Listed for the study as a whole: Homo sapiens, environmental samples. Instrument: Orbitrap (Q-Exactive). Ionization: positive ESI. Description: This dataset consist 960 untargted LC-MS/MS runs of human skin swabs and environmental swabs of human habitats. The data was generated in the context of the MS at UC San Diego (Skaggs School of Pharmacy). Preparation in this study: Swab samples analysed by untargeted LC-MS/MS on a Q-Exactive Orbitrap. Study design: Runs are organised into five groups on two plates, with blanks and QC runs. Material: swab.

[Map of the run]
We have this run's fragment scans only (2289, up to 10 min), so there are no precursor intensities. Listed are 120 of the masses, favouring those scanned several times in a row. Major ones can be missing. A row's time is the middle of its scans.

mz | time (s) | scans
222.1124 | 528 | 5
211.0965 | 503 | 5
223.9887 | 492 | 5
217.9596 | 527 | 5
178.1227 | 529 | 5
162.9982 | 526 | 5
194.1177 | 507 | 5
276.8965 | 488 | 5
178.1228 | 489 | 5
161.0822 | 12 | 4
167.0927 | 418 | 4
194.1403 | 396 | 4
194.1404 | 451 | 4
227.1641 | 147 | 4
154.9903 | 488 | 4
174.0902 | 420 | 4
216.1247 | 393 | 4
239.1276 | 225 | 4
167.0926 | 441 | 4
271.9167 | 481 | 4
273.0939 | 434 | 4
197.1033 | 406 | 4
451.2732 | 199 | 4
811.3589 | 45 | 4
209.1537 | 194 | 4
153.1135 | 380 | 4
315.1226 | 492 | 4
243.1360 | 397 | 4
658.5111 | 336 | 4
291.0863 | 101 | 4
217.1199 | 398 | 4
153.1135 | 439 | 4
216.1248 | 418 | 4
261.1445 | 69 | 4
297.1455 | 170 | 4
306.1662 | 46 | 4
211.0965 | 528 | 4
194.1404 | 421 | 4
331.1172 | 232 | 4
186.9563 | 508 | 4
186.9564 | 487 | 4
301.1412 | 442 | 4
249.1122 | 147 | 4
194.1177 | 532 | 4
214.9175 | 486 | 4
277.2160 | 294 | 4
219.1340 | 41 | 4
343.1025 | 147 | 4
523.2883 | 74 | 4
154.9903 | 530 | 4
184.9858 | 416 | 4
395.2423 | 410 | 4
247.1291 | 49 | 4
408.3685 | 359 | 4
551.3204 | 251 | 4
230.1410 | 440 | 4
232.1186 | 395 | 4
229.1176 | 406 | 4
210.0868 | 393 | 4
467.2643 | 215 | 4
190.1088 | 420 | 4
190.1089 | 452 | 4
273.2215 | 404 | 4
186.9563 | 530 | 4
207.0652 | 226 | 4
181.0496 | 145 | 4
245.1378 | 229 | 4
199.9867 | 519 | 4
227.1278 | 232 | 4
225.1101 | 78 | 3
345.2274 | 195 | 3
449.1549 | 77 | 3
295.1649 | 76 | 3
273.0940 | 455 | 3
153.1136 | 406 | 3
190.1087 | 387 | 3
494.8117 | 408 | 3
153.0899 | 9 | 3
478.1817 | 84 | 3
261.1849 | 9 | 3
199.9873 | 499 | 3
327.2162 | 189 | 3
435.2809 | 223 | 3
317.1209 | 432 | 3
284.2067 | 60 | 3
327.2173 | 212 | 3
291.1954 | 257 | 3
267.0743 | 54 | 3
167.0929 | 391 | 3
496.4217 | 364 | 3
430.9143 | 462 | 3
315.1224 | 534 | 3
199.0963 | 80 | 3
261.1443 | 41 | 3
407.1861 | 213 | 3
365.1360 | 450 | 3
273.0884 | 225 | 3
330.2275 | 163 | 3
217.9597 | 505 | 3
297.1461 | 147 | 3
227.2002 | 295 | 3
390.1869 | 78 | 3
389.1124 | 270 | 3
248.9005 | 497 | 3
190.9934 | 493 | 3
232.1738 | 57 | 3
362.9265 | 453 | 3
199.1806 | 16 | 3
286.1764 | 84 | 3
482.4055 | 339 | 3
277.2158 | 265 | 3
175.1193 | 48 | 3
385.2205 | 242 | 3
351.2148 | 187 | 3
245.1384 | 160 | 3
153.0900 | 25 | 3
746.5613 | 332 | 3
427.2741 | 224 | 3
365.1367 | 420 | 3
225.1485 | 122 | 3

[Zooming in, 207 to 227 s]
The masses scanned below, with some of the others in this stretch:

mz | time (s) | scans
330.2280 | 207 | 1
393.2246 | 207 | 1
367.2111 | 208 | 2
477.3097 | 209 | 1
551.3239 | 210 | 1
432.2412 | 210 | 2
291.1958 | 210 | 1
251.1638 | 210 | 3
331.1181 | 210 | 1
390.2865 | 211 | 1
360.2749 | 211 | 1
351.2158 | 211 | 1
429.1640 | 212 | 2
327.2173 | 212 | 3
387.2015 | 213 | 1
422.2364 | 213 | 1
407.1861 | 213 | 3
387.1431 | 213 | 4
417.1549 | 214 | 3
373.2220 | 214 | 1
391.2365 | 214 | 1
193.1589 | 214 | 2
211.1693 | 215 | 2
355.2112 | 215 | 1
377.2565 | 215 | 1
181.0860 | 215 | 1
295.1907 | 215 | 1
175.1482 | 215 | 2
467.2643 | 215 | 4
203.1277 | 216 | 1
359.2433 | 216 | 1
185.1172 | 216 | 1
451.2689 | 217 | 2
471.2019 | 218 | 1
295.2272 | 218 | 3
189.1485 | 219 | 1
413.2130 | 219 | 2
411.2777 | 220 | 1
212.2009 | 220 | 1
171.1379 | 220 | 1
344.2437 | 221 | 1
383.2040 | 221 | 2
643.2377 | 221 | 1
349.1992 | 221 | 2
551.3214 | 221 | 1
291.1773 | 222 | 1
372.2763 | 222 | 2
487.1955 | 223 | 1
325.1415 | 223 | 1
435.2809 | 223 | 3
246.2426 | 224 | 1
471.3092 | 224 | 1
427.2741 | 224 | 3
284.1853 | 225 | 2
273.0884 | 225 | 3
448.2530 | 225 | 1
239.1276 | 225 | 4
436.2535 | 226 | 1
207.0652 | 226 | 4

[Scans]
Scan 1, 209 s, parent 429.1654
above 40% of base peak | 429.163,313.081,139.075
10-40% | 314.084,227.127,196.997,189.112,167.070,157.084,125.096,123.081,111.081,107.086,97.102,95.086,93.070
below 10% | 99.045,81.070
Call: Low-mass fragments fit 125.096 C8H13O+, 123.081 C8H11O+, 111.081 C7H11O+, 107.086 C8H11+, 99.045 C5H7O2+, 97.102 C7H13+, 95.086 C7H11+, 93.070 C7H9+, 81.070 C6H9+.

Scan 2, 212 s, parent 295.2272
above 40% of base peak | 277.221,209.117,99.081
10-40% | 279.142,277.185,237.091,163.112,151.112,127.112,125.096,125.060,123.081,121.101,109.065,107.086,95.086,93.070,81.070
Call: Low-mass fragments fit 127.112 C8H15O+, 125.096 C8H13O+, 125.060 C7H9O2+, 123.081 C8H11O+, 121.101 C9H13+, 109.065 C7H9O+, 107.086 C8H11+, 99.081 C6H11O+, 95.086 C7H11+, 93.070 C7H9+, 81.070 C6H9+.

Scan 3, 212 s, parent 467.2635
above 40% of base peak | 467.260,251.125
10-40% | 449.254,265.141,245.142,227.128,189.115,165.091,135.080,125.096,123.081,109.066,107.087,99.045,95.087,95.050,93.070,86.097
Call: Precursor loses H2O to 449.254. Low-mass fragments fit 125.096 C8H13O+, 123.081 C8H11O+, 99.045 C5H7O2+, 95.050 C6H7O+, 93.070 C7H9+, 86.097 C5H12N+. Possible markers: 86.097 (leucine or isoleucine immonium).

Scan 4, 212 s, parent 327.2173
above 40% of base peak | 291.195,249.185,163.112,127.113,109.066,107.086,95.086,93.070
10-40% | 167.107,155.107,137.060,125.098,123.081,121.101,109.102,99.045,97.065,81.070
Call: Ion C18H31O5+, likely [M+H]+ of C18H30O5; structure open. Confidence 0.83.
Fragment ions: 291.195 C18H27O3+; 249.185 C16H25O2+; 167.107 C10H15O2+; 163.112 C11H15O+; 155.107 C9H15O2+; 137.060 C8H9O2+; 123.081 C8H11O+; 121.101 C9H13+; 109.102 C8H13+; 107.086 C8H11+; 99.045 C5H7O2+; 97.065 C6H9O+; 95.086 C7H11+; 93.070 C7H9+; 81.070 C6H9+

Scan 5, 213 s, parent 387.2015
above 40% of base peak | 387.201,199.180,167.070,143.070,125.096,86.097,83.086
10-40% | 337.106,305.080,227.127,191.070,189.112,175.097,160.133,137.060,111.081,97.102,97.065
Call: Low-mass fragments fit 125.096 C8H13O+, 111.081 C7H11O+, 97.102 C7H13+, 97.065 C6H9O+, 86.097 C5H12N+, 83.086 C6H11+. Possible markers: 86.097 (leucine or isoleucine immonium).

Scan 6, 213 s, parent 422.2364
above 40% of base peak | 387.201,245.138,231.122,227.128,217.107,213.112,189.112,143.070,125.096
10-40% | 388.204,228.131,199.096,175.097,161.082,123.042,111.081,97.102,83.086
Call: Ion formula probably C19H36NO9+.
Fragment ions: 387.201 C19H31O8+; 245.138 C12H21O5+; 231.122 C11H19O5+; 227.128 C12H19O4+; 217.107 C10H17O5+; 213.112 C11H17O4+; 199.096 C10H15O4+; 189.112 C9H17O4+; 175.097 C8H15O4+; 161.082 C7H13O4+; 143.070 C7H11O3+; 125.096 C8H13O+; 111.081 C7H11O+; 97.102 C7H13+; 83.086 C6H11+

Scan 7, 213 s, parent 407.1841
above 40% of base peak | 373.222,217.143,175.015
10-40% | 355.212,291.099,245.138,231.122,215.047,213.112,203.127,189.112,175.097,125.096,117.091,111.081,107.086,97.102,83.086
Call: Low-mass fragments fit 125.096 C8H13O+, 117.091 C6H13O2+, 111.081 C7H11O+, 107.086 C8H11+, 97.102 C7H13+, 83.086 C6H11+.

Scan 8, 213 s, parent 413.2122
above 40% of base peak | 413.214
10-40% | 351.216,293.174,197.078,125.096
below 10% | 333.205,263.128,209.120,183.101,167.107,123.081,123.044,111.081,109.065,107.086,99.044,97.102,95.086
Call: Low-mass fragments fit 125.096 C8H13O+, 123.081 C8H11O+, 123.044 C7H7O2+, 111.081 C7H11O+, 109.065 C7H9O+, 107.086 C8H11+, 99.044 C5H7O2+, 97.102 C7H13+, 95.086 C7H11+.

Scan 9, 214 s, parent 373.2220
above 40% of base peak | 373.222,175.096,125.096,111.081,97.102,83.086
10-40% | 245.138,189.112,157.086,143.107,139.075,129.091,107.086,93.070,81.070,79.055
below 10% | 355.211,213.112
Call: Ion formula probably C19H33O7+. A better scan would help confirm this. Confidence 0.86.
Fragment ions: 373.222 precursor; 355.211 C19H31O6+; 245.138 C12H21O5+; 213.112 C11H17O4+; 189.112 C9H17O4+; 175.096 C8H15O4+; 157.086 C8H13O3+; 143.107 C8H15O2+; 139.075 C8H11O2+; 129.091 C7H13O2+; 125.096 C8H13O+; 111.081 C7H11O+; 107.086 C8H11+; 97.102 C7H13+; 93.070 C7H9+; 83.086 C6H11+; 81.070 C6H9+; 79.055 C6H7+

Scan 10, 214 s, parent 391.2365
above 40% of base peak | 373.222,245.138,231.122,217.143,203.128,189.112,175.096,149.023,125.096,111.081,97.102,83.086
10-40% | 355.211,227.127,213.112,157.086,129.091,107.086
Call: Low-mass fragments fit 129.091 C7H13O2+, 125.096 C8H13O+, 111.081 C7H11O+, 107.086 C8H11+, 97.102 C7H13+, 83.086 C6H11+. Ranked ion formulas (unconfirmed): C17H35N4O4S+, score 0.16.

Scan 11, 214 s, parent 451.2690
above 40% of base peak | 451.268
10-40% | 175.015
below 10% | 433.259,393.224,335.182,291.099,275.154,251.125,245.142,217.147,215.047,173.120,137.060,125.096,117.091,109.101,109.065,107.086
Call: Precursor loses H2O to 433.259. Low-mass fragments fit 125.096 C8H13O+, 117.091 C6H13O2+, 109.101 C8H13+, 109.065 C7H9O+, 107.086 C8H11+.

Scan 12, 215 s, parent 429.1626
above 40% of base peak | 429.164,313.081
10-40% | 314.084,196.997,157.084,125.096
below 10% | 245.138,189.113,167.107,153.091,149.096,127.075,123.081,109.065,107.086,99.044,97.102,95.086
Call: Low-mass fragments fit 127.075 C7H11O2+, 125.096 C8H13O+, 123.081 C8H11O+, 109.065 C7H9O+, 107.086 C8H11+, 99.044 C5H7O2+, 97.102 C7H13+, 95.086 C7H11+.

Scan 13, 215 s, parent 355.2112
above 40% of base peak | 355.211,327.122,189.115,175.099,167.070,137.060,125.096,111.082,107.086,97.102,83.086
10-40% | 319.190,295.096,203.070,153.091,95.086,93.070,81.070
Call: Ion formula probably C19H31O6+. A better scan would help confirm this. Confidence 0.85.
Fragment ions: 355.211 precursor; 319.190 C19H27O4+; 167.070 C9H11O3+; 153.091 C9H13O2+; 137.060 C8H9O2+; 125.096 C8H13O+; 107.086 C8H11+; 97.102 C7H13+; 95.086 C7H11+; 93.070 C7H9+; 83.086 C6H11+; 81.070 C6H9+

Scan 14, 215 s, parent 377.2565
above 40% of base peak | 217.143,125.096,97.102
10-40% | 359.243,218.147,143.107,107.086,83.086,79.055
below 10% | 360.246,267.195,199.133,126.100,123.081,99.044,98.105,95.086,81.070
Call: Low-mass fragments fit 125.096 C8H13O+, 107.086 C8H11+, 97.102 C7H13+, 95.086 C7H11+, 83.086 C6H11+, 81.070 C6H9+, 79.055 C6H7+. Ranked ion formulas (unconfirmed): C20H33N4O3+, score 0.37.

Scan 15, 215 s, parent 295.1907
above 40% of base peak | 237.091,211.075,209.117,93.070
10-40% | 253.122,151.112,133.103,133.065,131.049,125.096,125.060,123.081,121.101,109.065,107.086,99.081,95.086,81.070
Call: Ion C17H27O4+, likely [M+H]+ of C17H26O4; structure open. Confidence 0.86.
Fragment ions: 209.117 C12H17O3+; 151.112 C10H15O+; 133.065 C9H9O+; 131.049 C9H7O+; 125.096 C8H13O+; 125.060 C7H9O2+; 123.081 C8H11O+; 121.101 C9H13+; 109.065 C7H9O+; 107.086 C8H11+; 99.081 C6H11O+; 95.086 C7H11+; 93.070 C7H9+; 81.070 C6H9+

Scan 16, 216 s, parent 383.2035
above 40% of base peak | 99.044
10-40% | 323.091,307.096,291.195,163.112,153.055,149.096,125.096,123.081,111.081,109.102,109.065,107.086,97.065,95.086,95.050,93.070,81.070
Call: Ion formula probably C18H32NaO7+. Another ion of the same compound would help confirm this. Confidence 0.73.
Fragment ions: 291.195 C18H27O3+; 163.112 C11H15O+; 153.055 C8H9O3+; 149.096 C10H13O+; 125.096 C8H13O+; 123.081 C8H11O+; 111.081 C7H11O+; 109.102 C8H13+; 109.065 C7H9O+; 107.086 C8H11+; 99.044 C5H7O2+; 97.065 C6H9O+; 95.086 C7H11+; 95.050 C6H7O+; 93.070 C7H9+; 81.070 C6H9+

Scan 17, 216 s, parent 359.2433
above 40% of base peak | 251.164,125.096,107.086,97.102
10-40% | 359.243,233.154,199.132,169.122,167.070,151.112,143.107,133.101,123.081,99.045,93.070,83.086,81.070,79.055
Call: Ranked ion formulas (unconfirmed): C19H35O6+, score 0.60; C20H31N4O2+, score 0.20. The first would be C19H34O6 as [M+H]+. Assuming C19H35O6+: peaks explained: 199.132 C11H19O3+, 169.122 C10H17O2+, 167.070 C9H11O3+, 151.112 C10H15O+, 143.107 C8H15O2+, 133.101 C10H13+, 125.096 C8H13O+, 123.081 C8H11O+, 107.086 C8H11+, 99.045 C5H7O2+, 97.102 C7H13+, 93.070 C7H9+, 83.086 C6H11+, 81.070 C6H9+, 79.055 C6H7+. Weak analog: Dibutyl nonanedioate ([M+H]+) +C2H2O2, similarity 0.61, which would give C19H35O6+.

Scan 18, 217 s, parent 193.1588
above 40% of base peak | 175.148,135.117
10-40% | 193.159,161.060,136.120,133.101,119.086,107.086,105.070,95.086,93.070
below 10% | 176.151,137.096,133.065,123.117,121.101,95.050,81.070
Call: Ion C13H21O+, likely [M+H]+ of C13H20O; structure open. Confidence 0.80.
Structure candidates for C13H20O [M+H]+, most likely first: Ionone, CC(=O)C=CC1C(C)=CCCC1(C)C: 10%; 1-(3-methyl-6-prop-1-en-2-ylcyclohex-2-en-1-yl)propan-2-one, C=C(C)C1CCC(C)=CC1CC(C)=O: 5%; pseudoionone, CC(=O)C=CC=C(C)CCC=C(C)C: 4%; not listed: 81%
Fragment ions: 193.159 precursor; 175.148 C13H19+; 137.096 C9H13O+; 135.117 C10H15+; 133.101 C10H13+; 123.117 C9H15+; 121.101 C9H13+; 119.086 C9H11+; 107.086 C8H11+; 105.070 C8H9+; 95.086 C7H11+; 95.050 C6H7O+; 93.070 C7H9+; 81.070 C6H9+

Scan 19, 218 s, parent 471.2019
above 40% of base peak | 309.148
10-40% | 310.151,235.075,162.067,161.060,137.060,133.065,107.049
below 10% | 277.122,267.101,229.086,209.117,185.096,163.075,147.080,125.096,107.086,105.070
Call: Ion formula probably C26H31O8+. Confidence 0.75.
Fragment ions: 309.148 C20H21O3+; 277.122 C19H17O2+; 267.101 C17H15O3+; 235.075 C16H11O2+; 229.086 C14H13O3+; 209.117 C12H17O3+; 185.096 C13H13O+; 163.075 C10H11O2+; 162.067 C10H10O2+•; 161.060 C10H9O2+; 147.080 C10H11O+; 137.060 C8H9O2+; 133.065 C9H9O+; 125.096 C8H13O+; 107.086 C8H11+; 107.049 C7H7O+; 105.070 C8H9+

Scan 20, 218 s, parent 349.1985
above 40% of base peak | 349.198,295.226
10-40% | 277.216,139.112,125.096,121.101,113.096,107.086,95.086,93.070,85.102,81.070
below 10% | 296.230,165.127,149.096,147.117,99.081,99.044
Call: Ion formula probably C18H30NaO5+. Another ion of the same compound would help confirm this. Confidence 0.60.
Fragment ions: 349.198 precursor; 165.127 C11H17O+; 149.096 C10H13O+; 147.117 C11H15+; 139.112 C9H15O+; 125.096 C8H13O+; 121.101 C9H13+; 113.096 C7H13O+; 107.086 C8H11+; 99.081 C6H11O+; 99.044 C5H7O2+; 95.086 C7H11+; 93.070 C7H9+; 85.102 C6H13+; 81.070 C6H9+

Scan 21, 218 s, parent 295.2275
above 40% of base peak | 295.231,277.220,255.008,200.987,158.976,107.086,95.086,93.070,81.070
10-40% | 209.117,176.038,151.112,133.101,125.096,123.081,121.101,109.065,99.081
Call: Low-mass fragments fit 133.101 C10H13+, 123.081 C8H11O+, 121.101 C9H13+, 109.065 C7H9O+, 107.086 C8H11+, 99.081 C6H11O+, 95.086 C7H11+, 93.070 C7H9+, 81.070 C6H9+.

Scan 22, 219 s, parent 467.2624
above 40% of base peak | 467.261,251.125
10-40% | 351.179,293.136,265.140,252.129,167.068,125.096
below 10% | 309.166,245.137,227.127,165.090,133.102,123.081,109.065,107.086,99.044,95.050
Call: Low-mass fragments fit 133.102 C10H13+, 123.081 C8H11O+, 109.065 C7H9O+, 107.086 C8H11+, 99.044 C5H7O2+, 95.050 C6H7O+.

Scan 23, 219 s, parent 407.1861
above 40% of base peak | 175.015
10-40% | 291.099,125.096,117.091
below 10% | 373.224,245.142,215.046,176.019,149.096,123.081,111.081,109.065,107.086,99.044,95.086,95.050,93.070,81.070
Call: Low-mass fragments fit 123.081 C8H11O+, 117.091 C6H13O2+, 111.081 C7H11O+, 109.065 C7H9O+, 107.086 C8H11+, 99.044 C5H7O2+, 95.086 C7H11+, 95.050 C6H7O+, 93.070 C7H9+, 81.070 C6H9+.

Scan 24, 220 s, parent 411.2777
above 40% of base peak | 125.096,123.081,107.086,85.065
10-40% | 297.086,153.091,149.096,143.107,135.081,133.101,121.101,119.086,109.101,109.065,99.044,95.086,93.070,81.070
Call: Low-mass fragments fit 149.096 C10H13O+, 135.081 C9H11O+, 133.101 C10H13+, 125.096 C8H13O+, 123.081 C8H11O+, 121.101 C9H13+, 119.086 C9H11+, 109.101 C8H13+, 109.065 C7H9O+, 107.086 C8H11+, 99.044 C5H7O2+, 95.086 C7H11+, 93.070 C7H9+, 85.065 C5H9O+, 81.070 C6H9+.

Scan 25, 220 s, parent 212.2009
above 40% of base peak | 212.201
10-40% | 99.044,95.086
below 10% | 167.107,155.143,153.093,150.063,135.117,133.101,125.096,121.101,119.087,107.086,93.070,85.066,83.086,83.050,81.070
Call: Ion C13H26NO+, likely [M+H]+ of C13H25NO; structure open.

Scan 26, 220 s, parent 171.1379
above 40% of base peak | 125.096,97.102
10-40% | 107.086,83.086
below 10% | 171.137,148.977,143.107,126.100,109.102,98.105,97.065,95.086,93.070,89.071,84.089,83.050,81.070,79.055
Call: Tentatively the lipid FA 8:1 ethyl ester (C10H18O2, [M+H]+). Confidence 0.69.
Fragment ions: 171.137 precursor; 125.096 C8H13O+; 107.086 C8H11+; 97.102 C7H13+; 95.086 C7H11+; 83.086 C6H11+; 81.070 C6H9+; 79.055 C6H7+

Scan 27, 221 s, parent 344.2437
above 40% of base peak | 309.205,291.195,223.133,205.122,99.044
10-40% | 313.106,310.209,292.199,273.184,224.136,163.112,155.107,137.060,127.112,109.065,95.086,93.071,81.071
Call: Ion C18H34NO5+, likely [M+NH4]+ of C18H30O5; structure open. Confidence 0.91.
Fragment ions: 309.205 C18H29O4+; 291.195 C18H27O3+; 273.184 C18H25O2+; 163.112 C11H15O+; 155.107 C9H15O2+; 137.060 C8H9O2+; 127.112 C8H15O+; 109.065 C7H9O+; 99.044 C5H7O2+; 95.086 C7H11+

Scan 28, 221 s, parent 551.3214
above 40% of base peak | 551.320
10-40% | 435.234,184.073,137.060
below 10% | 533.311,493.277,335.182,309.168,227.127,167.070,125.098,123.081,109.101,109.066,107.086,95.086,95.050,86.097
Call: Precursor loses H2O to 533.311. Low-mass fragments fit 123.081 C8H11O+, 109.101 C8H13+, 107.086 C8H11+, 95.086 C7H11+, 95.050 C6H7O+, 86.097 C5H12N+.

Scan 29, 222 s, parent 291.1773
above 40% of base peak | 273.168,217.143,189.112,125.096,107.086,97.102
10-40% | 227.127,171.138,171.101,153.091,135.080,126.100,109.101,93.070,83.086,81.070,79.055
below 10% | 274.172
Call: Low-mass fragments fit 125.096 C8H13O+, 109.101 C8H13+, 107.086 C8H11+, 97.102 C7H13+, 93.070 C7H9+, 83.086 C6H11+, 81.070 C6H9+, 79.055 C6H7+.

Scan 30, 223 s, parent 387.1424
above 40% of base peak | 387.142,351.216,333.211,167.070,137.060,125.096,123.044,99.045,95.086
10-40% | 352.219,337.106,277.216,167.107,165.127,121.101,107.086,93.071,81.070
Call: Low-mass fragments fit 123.044 C7H7O2+, 121.101 C9H13+, 107.086 C8H11+, 99.045 C5H7O2+, 95.086 C7H11+, 81.070 C6H9+.

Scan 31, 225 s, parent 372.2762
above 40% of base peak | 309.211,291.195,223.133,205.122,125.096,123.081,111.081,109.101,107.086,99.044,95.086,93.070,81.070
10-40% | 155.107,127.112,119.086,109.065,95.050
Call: Ion formula probably C20H38NO5+. A better scan would help confirm this. Confidence 0.67.
Fragment ions: 291.195 C18H27O3+; 155.107 C9H15O2+; 127.112 C8H15O+; 125.096 C8H13O+; 123.081 C8H11O+; 119.086 C9H11+; 111.081 C7H11O+; 109.101 C8H13+; 109.065 C7H9O+; 107.086 C8H11+; 99.044 C5H7O2+; 95.086 C7H11+; 95.050 C6H7O+; 93.070 C7H9+; 81.070 C6H9+

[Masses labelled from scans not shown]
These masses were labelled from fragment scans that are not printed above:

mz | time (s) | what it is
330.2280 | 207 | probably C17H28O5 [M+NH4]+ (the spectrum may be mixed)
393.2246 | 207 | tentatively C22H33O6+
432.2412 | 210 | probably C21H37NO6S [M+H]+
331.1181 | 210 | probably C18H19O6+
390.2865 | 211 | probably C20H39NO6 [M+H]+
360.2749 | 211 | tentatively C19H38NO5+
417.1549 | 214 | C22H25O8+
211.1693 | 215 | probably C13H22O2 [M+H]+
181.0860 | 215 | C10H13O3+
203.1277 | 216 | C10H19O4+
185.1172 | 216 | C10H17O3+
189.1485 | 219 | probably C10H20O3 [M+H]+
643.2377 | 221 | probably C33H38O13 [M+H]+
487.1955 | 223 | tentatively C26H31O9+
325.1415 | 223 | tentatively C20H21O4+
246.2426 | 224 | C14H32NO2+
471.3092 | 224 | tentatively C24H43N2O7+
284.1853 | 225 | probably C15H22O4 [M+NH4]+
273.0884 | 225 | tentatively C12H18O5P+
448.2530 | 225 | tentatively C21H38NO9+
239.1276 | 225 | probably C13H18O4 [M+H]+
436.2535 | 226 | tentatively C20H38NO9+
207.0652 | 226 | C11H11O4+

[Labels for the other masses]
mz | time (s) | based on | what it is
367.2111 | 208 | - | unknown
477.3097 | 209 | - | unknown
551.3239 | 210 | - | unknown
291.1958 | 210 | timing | probably [M+H-2H2O]+ of the molecule that gives 327.2173 (C18H30O5)
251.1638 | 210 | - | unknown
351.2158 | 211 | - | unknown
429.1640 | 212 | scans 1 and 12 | unknown
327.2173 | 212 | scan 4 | probably C18H30O5 [M+H]+
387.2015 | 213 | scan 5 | unknown
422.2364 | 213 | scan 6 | tentatively C19H36NO9+
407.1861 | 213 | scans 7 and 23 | unknown
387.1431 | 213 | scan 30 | unknown
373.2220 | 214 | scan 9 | tentatively C19H33O7+
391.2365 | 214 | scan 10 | unknown
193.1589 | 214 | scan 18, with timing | probably [M+H-H2O]+ of the molecule that gives 211.1693 (C13H22O2)
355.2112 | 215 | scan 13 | tentatively C19H31O6+
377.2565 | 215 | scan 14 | unknown
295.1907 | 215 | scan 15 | probably C17H26O4 [M+H]+
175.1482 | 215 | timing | probably [M+H-2H2O]+ of the molecule that gives 211.1693 (C13H22O2)
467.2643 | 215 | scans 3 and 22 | unknown
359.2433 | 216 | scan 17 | unknown
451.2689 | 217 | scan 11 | unknown
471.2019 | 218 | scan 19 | tentatively C26H31O8+
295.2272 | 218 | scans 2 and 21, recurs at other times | unknown (perhaps background, or a peak's tail)
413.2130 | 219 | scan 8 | unknown
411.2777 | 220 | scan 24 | unknown
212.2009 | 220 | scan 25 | probably C13H25NO [M+H]+
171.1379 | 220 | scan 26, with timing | tentatively FA 8:1 ethyl ester, C10H18O2 [M+H]+, though it may just be [M+H-H2O]+ of the molecule that gives 189.1485 (C10H20O3)
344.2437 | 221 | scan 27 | probably C18H30O5 [M+NH4]+
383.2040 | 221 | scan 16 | tentatively C18H32NaO7+
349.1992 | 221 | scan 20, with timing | probably [M+Na]+ of the molecule that gives 344.2437 (C18H30O5)
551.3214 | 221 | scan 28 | unknown
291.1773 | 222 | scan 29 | unknown
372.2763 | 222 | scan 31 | tentatively C20H38NO5+
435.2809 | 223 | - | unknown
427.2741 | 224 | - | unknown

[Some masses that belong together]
- At 212 s, 2 masses probably come from one molecule, C18H30O5: 327.2173 [M+H]+ and 291.1958 [M+H-2H2O]+.
- At 215 s, 3 masses probably come from one molecule, C13H22O2: 211.1693 [M+H]+, 193.1589 [M+H-H2O]+ and 175.1482 [M+H-2H2O]+.
- At 221 s, 2 masses probably come from one molecule, C18H30O5: 344.2437 [M+NH4]+ and 349.1992 [M+Na]+.